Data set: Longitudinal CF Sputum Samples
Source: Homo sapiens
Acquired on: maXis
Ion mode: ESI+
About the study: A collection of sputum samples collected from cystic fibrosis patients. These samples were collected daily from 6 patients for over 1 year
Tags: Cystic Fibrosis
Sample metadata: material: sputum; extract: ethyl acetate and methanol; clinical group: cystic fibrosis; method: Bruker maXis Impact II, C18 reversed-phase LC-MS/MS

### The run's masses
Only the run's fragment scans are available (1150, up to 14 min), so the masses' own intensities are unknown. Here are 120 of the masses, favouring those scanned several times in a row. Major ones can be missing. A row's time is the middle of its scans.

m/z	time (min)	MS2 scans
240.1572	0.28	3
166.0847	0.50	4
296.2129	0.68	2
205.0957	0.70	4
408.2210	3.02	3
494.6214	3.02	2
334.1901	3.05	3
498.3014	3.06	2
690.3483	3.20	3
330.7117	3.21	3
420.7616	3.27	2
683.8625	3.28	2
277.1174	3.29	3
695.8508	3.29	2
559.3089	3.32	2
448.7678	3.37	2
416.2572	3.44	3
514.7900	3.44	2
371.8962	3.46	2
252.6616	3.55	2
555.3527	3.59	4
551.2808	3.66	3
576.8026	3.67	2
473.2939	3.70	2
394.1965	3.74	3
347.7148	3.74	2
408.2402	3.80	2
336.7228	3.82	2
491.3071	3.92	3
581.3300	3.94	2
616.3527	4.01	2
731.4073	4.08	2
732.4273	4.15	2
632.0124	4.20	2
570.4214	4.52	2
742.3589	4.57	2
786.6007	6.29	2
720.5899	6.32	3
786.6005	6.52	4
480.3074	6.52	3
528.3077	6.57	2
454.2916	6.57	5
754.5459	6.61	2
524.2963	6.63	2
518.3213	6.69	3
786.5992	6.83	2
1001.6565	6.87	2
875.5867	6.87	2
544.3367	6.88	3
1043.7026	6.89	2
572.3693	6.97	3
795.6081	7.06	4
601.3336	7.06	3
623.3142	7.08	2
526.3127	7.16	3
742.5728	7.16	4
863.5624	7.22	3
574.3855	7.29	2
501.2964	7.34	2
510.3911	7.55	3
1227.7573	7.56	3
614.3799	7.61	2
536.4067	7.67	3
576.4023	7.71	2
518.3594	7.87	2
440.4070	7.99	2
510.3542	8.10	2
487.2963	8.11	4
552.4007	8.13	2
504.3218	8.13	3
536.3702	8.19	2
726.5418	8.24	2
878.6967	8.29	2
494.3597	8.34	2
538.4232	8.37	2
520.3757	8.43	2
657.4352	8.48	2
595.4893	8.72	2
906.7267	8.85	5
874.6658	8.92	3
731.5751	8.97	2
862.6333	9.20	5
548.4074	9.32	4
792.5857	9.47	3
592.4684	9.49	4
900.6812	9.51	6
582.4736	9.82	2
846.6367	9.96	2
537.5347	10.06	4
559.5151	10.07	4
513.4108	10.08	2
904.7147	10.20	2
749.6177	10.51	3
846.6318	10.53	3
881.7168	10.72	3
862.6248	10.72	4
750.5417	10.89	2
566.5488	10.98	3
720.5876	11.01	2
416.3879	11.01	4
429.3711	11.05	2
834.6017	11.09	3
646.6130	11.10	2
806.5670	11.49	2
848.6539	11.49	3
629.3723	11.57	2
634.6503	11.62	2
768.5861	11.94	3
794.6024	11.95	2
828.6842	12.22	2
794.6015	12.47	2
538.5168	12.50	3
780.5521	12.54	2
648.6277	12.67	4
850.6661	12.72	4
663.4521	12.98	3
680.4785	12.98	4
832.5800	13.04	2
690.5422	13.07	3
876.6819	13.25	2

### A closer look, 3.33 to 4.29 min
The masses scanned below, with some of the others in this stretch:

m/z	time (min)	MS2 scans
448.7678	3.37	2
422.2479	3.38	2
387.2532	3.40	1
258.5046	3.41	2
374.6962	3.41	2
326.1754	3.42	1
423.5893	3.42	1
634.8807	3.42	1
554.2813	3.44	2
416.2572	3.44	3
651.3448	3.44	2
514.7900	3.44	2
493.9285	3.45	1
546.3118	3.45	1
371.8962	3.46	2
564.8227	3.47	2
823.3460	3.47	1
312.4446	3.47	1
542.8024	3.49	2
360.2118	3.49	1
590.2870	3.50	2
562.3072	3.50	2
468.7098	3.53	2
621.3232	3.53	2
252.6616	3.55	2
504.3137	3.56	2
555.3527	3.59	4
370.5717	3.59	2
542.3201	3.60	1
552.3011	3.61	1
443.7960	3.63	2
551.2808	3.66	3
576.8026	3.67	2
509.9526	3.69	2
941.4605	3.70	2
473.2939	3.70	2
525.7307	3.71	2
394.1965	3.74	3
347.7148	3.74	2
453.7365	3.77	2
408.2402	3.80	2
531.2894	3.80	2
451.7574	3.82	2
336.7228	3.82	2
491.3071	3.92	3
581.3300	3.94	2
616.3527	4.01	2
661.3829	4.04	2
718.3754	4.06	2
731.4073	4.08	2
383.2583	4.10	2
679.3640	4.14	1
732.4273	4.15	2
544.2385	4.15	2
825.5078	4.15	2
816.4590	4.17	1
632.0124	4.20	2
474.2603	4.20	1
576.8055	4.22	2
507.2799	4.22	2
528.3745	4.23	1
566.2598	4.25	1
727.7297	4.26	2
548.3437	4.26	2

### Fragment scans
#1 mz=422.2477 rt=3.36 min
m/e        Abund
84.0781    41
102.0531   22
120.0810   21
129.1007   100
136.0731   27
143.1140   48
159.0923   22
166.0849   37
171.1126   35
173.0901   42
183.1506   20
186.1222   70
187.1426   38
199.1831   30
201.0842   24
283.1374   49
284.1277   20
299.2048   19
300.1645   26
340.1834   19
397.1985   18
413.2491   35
By mass alone: 120.0810 C8H10N+, 102.0531 C4H8NO2+. No confident formula. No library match.

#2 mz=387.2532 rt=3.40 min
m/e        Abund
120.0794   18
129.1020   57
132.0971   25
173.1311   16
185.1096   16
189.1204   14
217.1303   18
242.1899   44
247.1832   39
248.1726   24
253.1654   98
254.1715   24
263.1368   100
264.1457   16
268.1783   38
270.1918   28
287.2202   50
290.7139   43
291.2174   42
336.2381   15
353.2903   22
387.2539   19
No confident formula. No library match.

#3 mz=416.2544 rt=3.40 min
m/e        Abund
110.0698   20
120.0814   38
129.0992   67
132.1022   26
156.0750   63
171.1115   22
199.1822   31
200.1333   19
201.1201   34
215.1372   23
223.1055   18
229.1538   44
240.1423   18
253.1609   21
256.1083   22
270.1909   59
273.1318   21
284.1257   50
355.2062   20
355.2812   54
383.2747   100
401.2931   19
By mass alone: 132.1022 C6H14NO2+. No confident formula. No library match.

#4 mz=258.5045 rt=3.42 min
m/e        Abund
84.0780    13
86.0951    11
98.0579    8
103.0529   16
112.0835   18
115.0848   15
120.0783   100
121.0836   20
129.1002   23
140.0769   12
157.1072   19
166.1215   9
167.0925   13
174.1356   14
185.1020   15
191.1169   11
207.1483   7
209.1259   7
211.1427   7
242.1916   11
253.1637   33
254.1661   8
No confident formula. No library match.

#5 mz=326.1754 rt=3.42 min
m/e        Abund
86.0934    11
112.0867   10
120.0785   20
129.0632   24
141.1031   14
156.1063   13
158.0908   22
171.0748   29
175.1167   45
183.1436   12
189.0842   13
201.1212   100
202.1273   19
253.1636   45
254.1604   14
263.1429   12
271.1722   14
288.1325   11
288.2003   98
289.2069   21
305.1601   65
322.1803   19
No confident formula. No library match.

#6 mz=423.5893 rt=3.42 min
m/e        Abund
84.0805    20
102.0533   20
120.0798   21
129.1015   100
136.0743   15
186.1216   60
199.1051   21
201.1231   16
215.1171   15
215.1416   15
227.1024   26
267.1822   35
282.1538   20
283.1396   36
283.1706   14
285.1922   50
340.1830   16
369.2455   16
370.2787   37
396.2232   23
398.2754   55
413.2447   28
By mass alone: 120.0798 C8H10N+, 102.0533 C4H8NO2+, 84.0805 C5H10N+. No confident formula. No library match.

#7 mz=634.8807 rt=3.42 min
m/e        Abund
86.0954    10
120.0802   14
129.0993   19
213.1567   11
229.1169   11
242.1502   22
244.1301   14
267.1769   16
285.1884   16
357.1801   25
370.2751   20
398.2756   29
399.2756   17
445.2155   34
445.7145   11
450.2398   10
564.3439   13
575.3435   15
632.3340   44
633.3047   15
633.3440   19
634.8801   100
By mass alone: 120.0802 C8H10N+, 86.0954 C5H12N+. No confident formula. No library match.

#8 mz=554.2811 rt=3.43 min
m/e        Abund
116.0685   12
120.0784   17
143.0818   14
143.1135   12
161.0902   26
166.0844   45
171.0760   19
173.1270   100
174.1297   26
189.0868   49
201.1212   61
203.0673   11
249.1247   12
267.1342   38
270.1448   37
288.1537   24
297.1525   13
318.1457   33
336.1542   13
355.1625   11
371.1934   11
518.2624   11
Likely formula C25H39N5O9 ([M+H]+, ion C25H40N5O9+).
Structure candidates for C25H39N5O9 [M+H]+, most likely first: CC(C)CC(NC(=O)C(N)CO)C(=O)NC(CO)C(=O)NC(C(=O)NC(Cc1ccccc1)C(=O)O)C(C)O (in silico), p=7% | CCC(C)C(NC(=O)C(N)CO)C(=O)NC(CO)C(=O)NC(C(=O)NC(Cc1ccccc1)C(=O)O)C(C)O (in silico), p=4% | something else, p=89%
Annotated peaks: m/z 371.1934 C21H27N2O4+ | m/z 336.1542 C16H22N3O5+ | m/z 318.1457 C9H24N3O9+ | m/z 288.1537 C12H22N3O5+ | m/z 249.1247 C18H17O+ | m/z 201.1212 C9H17N2O3+ | m/z 189.0868 C7H13N2O4+ | m/z 173.1270 C8H17N2O2+ | m/z 171.0760 C7H11N2O3+ | m/z 166.0844 C9H12NO2+ | m/z 161.0902 C6H13N2O3+ | m/z 143.0818 C6H11N2O2+

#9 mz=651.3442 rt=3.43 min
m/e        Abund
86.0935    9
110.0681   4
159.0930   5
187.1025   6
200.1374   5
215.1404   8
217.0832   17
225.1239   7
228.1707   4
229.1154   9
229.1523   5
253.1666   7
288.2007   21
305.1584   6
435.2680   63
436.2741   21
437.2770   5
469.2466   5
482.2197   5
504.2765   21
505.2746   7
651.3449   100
Likely formula C29H46N8O9 ([M+H]+, ion C29H47N8O9+). This scan alone may not settle the call.
Annotated peaks: m/z 651.3449 C29H47N8O9+ precursor | m/z 482.2197 C21H32N5O8+ | m/z 469.2466 C19H33N8O6+ | m/z 288.2007 C12H26N5O3+ | m/z 253.1666 C17H21N2+ | m/z 215.1404 C15H19O+ | m/z 200.1374 C9H18N3O2+

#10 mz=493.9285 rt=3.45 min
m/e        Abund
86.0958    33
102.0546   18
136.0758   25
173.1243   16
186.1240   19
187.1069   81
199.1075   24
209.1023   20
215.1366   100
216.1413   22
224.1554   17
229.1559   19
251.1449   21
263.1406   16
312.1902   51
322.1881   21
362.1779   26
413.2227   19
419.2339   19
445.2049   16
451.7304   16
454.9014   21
By mass alone: 136.0758 C8H10NO+, 102.0546 C4H8NO2+, 86.0958 C5H12N+. No confident formula. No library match.

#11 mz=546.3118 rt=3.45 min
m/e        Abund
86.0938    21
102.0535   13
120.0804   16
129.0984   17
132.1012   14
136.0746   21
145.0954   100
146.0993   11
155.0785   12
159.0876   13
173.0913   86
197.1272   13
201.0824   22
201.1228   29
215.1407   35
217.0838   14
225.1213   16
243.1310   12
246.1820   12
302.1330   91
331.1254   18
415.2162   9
Best ion formula, uncertain: C24H44N5O9+.
Annotated peaks: m/z 331.1254 C12H19N4O7+ | m/z 302.1330 C12H20N3O6+ | m/z 243.1310 C11H19N2O4+ | m/z 225.1213 C11H17N2O3+ | m/z 217.0838 C13H13O3+ | m/z 215.1407 C15H19O+ | m/z 201.1228 C9H17N2O3+ | m/z 197.1272 C10H17N2O2+ | m/z 173.0913 C7H13N2O3+ | m/z 145.0954 C6H13N2O2+ | m/z 136.0746 C8H10NO+ | m/z 132.1012 C6H14NO2+ | m/z 120.0804 C8H10N+ | m/z 102.0535 C4H8NO2+

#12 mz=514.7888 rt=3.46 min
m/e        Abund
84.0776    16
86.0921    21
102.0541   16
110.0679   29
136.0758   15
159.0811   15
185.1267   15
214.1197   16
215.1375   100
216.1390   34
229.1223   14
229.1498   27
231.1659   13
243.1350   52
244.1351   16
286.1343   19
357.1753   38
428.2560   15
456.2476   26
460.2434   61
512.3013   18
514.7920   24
By mass alone: 136.0758 C8H10NO+, 102.0541 C4H8NO2+. No confident formula. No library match.

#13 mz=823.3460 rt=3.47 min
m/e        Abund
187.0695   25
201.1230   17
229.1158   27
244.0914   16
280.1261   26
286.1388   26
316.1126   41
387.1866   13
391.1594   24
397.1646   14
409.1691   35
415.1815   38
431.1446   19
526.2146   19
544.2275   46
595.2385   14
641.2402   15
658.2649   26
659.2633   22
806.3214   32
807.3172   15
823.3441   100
Likely formula C35H50N8O15 ([M+H]+, ion C35H51N8O15+). This scan alone may not settle the call.
Structure candidates for C35H50N8O15 [M+H]+, most likely first: CC(C)CC(NC(=O)C(N)CC(=O)O)C(=O)NCC(=O)NC(CCC(=O)O)C(=O)NC(CCC(=O)O)C(=O)NC(CC(N)=O)C(=O)NC(Cc1ccccc1)C(=O)O, p=14% | something else, p=86%
Annotated peaks: m/z 823.3441 C35H51N8O15+ precursor | m/z 806.3214 C35H48N7O15+ | m/z 201.1230 C9H17N2O3+ | m/z 187.0695 C7H11N2O4+

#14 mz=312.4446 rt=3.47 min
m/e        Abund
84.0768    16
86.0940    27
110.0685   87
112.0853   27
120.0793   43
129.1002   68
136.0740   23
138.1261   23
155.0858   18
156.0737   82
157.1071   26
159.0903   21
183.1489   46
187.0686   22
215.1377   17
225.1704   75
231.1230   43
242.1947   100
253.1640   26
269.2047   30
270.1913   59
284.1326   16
No confident formula. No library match.

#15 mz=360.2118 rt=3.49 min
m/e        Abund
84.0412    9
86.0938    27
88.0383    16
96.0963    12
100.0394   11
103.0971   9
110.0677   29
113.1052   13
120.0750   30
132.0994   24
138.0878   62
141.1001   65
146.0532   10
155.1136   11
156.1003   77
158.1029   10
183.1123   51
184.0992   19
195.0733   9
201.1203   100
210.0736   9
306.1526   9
Best ion formula, uncertain: C16H30N3O6+.
Structure candidates for C16H29N3O6 [M+H]+, most likely first: Asp-Ile-Leu, CCC(C)C(NC(=O)C(N)CC(=O)O)C(=O)NC(CC(C)C)C(=O)O, p=15% | Asp-Ile-Ile, CCC(C)C(NC(=O)C(NC(=O)C(N)CC(=O)O)C(C)CC)C(=O)O, p=9% | Asp-Leu-Leu, CC(C)CC(NC(=O)C(CC(C)C)NC(=O)C(N)CC(=O)O)C(=O)O, p=8% | Leu-Asp-Leu, CC(C)CC(N)C(=O)NC(CC(=O)O)C(=O)NC(CC(C)C)C(=O)O, p=6% | Asp-Leu-Ile, CCC(C)C(NC(=O)C(CC(C)C)NC(=O)C(N)CC(=O)O)C(=O)O, p=4% | something else, p=58%
Annotated peaks: m/z 201.1203 C9H17N2O3+ | m/z 195.0733 C9H11N2O3+ | m/z 183.1123 C9H15N2O2+ | m/z 156.1003 C8H14NO2+ | m/z 141.1001 C7H13N2O+ | m/z 120.0750 C3H10N3O2+ | m/z 113.1052 C6H13N2+ | m/z 100.0394 C4H6NO2+ | m/z 88.0383 C3H6NO2+

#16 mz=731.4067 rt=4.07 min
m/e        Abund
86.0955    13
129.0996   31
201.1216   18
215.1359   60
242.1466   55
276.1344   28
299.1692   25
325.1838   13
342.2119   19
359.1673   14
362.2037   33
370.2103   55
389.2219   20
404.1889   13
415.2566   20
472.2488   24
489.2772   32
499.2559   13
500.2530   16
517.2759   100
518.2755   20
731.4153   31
Likely formula C35H54N8O9 ([M+H]+, ion C35H55N8O9+). This scan alone may not settle the call.
Annotated peaks: m/z 370.2103 C21H28N3O3+ | m/z 201.1216 C9H17N2O3+ | m/z 86.0955 C5H12N+

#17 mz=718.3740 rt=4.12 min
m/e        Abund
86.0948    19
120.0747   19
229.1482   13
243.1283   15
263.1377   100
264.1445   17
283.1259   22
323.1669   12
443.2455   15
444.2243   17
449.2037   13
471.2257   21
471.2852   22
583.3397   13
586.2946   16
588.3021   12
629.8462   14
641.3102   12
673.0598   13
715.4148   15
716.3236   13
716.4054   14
Likely formula C34H51N7O10 ([M+H]+, ion C34H52N7O10+). This scan alone may not settle the call.
Annotated peaks: m/z 641.3102 C33H45N4O9+ | m/z 263.1377 C14H19N2O3+ | m/z 243.1283 C6H19N4O6+ | m/z 86.0948 C5H12N+

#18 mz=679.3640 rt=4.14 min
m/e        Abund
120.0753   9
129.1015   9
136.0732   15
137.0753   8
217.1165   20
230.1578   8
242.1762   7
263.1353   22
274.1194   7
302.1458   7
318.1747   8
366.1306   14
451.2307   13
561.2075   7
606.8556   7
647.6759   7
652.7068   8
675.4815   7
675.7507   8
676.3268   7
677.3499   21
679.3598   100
Ion C39H45F2N8O+; neutral C39H44F2N8O, RDBE 21; structure open.
Annotated peaks: m/z 679.3598 C39H45F2N8O+ precursor | m/z 366.1306 C22H16N5O+ | m/z 318.1747 C18H22F2N3+ | m/z 302.1458 C17H18F2N3+ | m/z 217.1165 C10H13N6+ | m/z 129.1015 C6H13N2O+

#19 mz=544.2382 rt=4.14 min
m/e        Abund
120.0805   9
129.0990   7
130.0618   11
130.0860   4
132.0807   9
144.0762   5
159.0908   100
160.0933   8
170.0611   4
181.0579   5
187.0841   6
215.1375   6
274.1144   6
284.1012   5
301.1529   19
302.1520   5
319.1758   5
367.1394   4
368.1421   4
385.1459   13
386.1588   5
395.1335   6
Likely formula C26H33N5O8 ([M+H]+, ion C26H34N5O8+).
Annotated peaks: m/z 386.1588 C21H24NO6+ | m/z 385.1459 C19H21N4O5+ | m/z 368.1421 C16H22N3O7+ | m/z 301.1529 C17H21N2O3+ | m/z 284.1012 C15H14N3O3+ | m/z 215.1375 C10H19N2O3+ | m/z 159.0908 C10H11N2+ | m/z 144.0762 C5H10N3O2+ | m/z 132.0807 C9H10N+ | m/z 130.0860 C6H12NO2+ | m/z 120.0805 C8H10N+

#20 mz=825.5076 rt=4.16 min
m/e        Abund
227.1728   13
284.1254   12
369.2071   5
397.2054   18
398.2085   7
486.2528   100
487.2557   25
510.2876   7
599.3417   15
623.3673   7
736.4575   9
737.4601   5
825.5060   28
Best ion formula, uncertain: C39H69N8O11+.
Annotated peaks: m/z 825.5060 C39H69N8O11+ precursor | m/z 736.4575 C36H62N7O9+

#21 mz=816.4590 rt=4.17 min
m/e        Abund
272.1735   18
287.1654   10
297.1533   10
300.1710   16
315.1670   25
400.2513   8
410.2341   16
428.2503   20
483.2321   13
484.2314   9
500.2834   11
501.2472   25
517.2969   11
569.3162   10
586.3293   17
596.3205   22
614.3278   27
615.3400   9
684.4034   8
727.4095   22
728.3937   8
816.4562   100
Best ion formula, uncertain: C39H62N9O10+.
Annotated peaks: m/z 816.4562 C39H62N9O10+ precursor | m/z 728.3937 C36H54N7O9+ | m/z 727.4095 C36H55N8O8+ | m/z 287.1654 C7H23N6O6+ | m/z 272.1735 C16H22N3O+

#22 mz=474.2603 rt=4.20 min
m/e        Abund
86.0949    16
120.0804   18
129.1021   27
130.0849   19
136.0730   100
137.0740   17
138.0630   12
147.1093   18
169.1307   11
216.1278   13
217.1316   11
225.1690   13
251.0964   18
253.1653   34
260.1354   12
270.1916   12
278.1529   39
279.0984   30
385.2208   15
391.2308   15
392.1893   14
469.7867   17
By mass alone: 120.0804 C8H10N+, 86.0949 C5H12N+. No confident formula. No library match.

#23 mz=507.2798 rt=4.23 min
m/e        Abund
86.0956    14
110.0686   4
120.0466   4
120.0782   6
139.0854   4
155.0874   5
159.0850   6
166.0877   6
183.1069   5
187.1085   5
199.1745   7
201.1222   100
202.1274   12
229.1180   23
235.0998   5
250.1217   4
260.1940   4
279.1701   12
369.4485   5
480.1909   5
Tentatively CC(C)CC(NC(=O)C(NC(=O)C(N)CCC(=O)O)C(C)C)C(=O)NC(Cc1ccccc1)C(=O)O or a related isomer (C25H38N4O7, [M+H]+).
Annotated peaks: m/z 260.1940 C12H26N3O3+ | m/z 250.1217 C17H16NO+ | m/z 229.1180 C10H17N2O4+ | m/z 201.1222 C9H17N2O3+ | m/z 183.1069 C4H15N4O4+ | m/z 139.0854 C7H11N2O+ | m/z 86.0956 C5H12N+

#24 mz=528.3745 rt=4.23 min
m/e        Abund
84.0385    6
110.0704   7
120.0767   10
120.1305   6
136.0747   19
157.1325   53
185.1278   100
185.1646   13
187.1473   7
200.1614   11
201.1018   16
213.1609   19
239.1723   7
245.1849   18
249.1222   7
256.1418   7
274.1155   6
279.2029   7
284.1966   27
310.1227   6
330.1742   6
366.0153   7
Best ion formula, uncertain: C26H50N5O6+. This scan alone may not settle the call.
Structure candidates for C26H49N5O6 [M+H]+, most likely first: CC(C)CC(N)C(=O)NC(C(=O)NC(C)C(=O)NC(CC(C)C)C(=O)NC(CC(C)C)C(=O)O)C(C)C, p=7% | CCC(C)C(NC(=O)C(NC(=O)C(CC(C)C)NC(=O)C(N)CC(C)C)C(C)C)C(=O)NC(C)C(=O)O, p=3% | CCC(C)C(N)C(=O)NC(C(=O)NC(C)C(=O)NC(CC(C)C)C(=O)NC(C(=O)O)C(C)CC)C(C)C (in silico), p=3% | something else, p=87%
Annotated peaks: m/z 330.1742 C13H24N5O5+ | m/z 274.1155 C14H16N3O3+ | m/z 256.1418 C15H18N3O+ | m/z 249.1222 C13H17N2O3+ | m/z 245.1849 C12H25N2O3+ | m/z 213.1609 C16H21+ | m/z 201.1018 C12H13N2O+ | m/z 187.1473 C14H19+ | m/z 185.1646 C10H21N2O+ | m/z 185.1278 C9H17N2O2+ | m/z 157.1325 C8H17N2O+ | m/z 136.0747 C8H10NO+ | m/z 120.0767 C3H10N3O2+ | m/z 110.0704 C5H8N3+

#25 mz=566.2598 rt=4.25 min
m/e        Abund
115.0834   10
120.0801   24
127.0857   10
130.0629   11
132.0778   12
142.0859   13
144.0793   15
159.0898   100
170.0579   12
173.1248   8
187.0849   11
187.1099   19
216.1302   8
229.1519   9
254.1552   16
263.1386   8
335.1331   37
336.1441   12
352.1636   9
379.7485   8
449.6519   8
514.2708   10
Best ion formula, uncertain: C29H36N5O7+.
Structure candidates for C29H35N5O7 [M+H]+, most likely first: CC(C)C(NC(=O)C(Cc1c[nH]c2ccccc12)NC(=O)C(N)Cc1ccccc1)C(=O)NC(CC(=O)O)C(=O)O, p=13% | CC(C)C(NC(=O)C(N)CC(=O)O)C(=O)NC(Cc1c[nH]c2ccccc12)C(=O)NC(Cc1ccccc1)C(=O)O (in silico), p=4% | something else, p=83%
Annotated peaks: m/z 352.1636 C20H22N3O3+ | m/z 335.1331 C15H19N4O5+ | m/z 263.1386 C14H19N2O3+ | m/z 229.1519 C11H21N2O3+ | m/z 187.1099 C13H15O+ | m/z 187.0849 C11H11N2O+ | m/z 170.0579 C11H8NO+ | m/z 159.0898 C10H11N2+ | m/z 144.0793 C10H10N+ | m/z 142.0859 C7H12NO2+ | m/z 130.0629 C9H8N+ | m/z 127.0857 C6H11N2O+ | m/z 120.0801 C8H10N+

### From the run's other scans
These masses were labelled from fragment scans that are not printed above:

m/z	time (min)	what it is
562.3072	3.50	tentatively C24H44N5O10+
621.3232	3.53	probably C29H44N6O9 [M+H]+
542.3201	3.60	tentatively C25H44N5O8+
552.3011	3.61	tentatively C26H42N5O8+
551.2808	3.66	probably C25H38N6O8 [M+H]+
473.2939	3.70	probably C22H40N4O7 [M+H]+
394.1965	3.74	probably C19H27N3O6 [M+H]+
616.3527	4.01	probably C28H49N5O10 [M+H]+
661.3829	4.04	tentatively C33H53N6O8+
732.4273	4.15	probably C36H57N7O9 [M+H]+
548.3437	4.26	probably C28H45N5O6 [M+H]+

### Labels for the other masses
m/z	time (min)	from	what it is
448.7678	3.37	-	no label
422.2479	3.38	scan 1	no label
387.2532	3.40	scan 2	no label
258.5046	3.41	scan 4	no label
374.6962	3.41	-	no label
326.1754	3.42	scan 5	no label
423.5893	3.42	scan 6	no label
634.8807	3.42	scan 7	no label
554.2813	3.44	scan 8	probably C25H39N5O9 [M+H]+
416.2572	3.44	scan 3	no label
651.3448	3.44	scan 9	probably C29H46N8O9 [M+H]+
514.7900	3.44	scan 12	no label
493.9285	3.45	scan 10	no label
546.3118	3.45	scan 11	tentatively C24H44N5O9+
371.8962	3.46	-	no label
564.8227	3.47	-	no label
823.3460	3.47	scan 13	probably C35H50N8O15 [M+H]+
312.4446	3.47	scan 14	no label
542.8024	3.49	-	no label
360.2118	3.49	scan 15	tentatively C16H30N3O6+
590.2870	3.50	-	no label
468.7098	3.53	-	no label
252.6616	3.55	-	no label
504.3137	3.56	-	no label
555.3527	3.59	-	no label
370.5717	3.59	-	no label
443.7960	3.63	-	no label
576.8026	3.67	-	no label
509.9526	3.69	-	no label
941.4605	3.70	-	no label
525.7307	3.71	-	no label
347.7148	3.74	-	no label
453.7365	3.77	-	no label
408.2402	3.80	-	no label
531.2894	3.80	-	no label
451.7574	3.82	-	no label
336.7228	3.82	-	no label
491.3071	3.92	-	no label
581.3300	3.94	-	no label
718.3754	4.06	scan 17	probably C34H51N7O10 [M+H]+
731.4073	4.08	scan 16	probably C35H54N8O9 [M+H]+
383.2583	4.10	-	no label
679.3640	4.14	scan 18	C39H45F2N8O+
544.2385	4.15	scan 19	probably C26H33N5O8 [M+H]+
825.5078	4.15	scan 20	tentatively C39H69N8O11+
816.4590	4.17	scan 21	tentatively C39H62N9O10+
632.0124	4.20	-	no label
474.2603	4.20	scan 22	no label
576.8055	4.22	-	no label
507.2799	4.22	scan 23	tentatively CC(C)CC(NC(=O)C(NC(=O)C(N)CCC(=O)O)C(C)C)C(=O)NC(Cc1ccccc1)C(=O)O or an isomer, C25H38N4O7 [M+H]+
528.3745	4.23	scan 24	tentatively C26H50N5O6+
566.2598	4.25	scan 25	tentatively C29H36N5O7+
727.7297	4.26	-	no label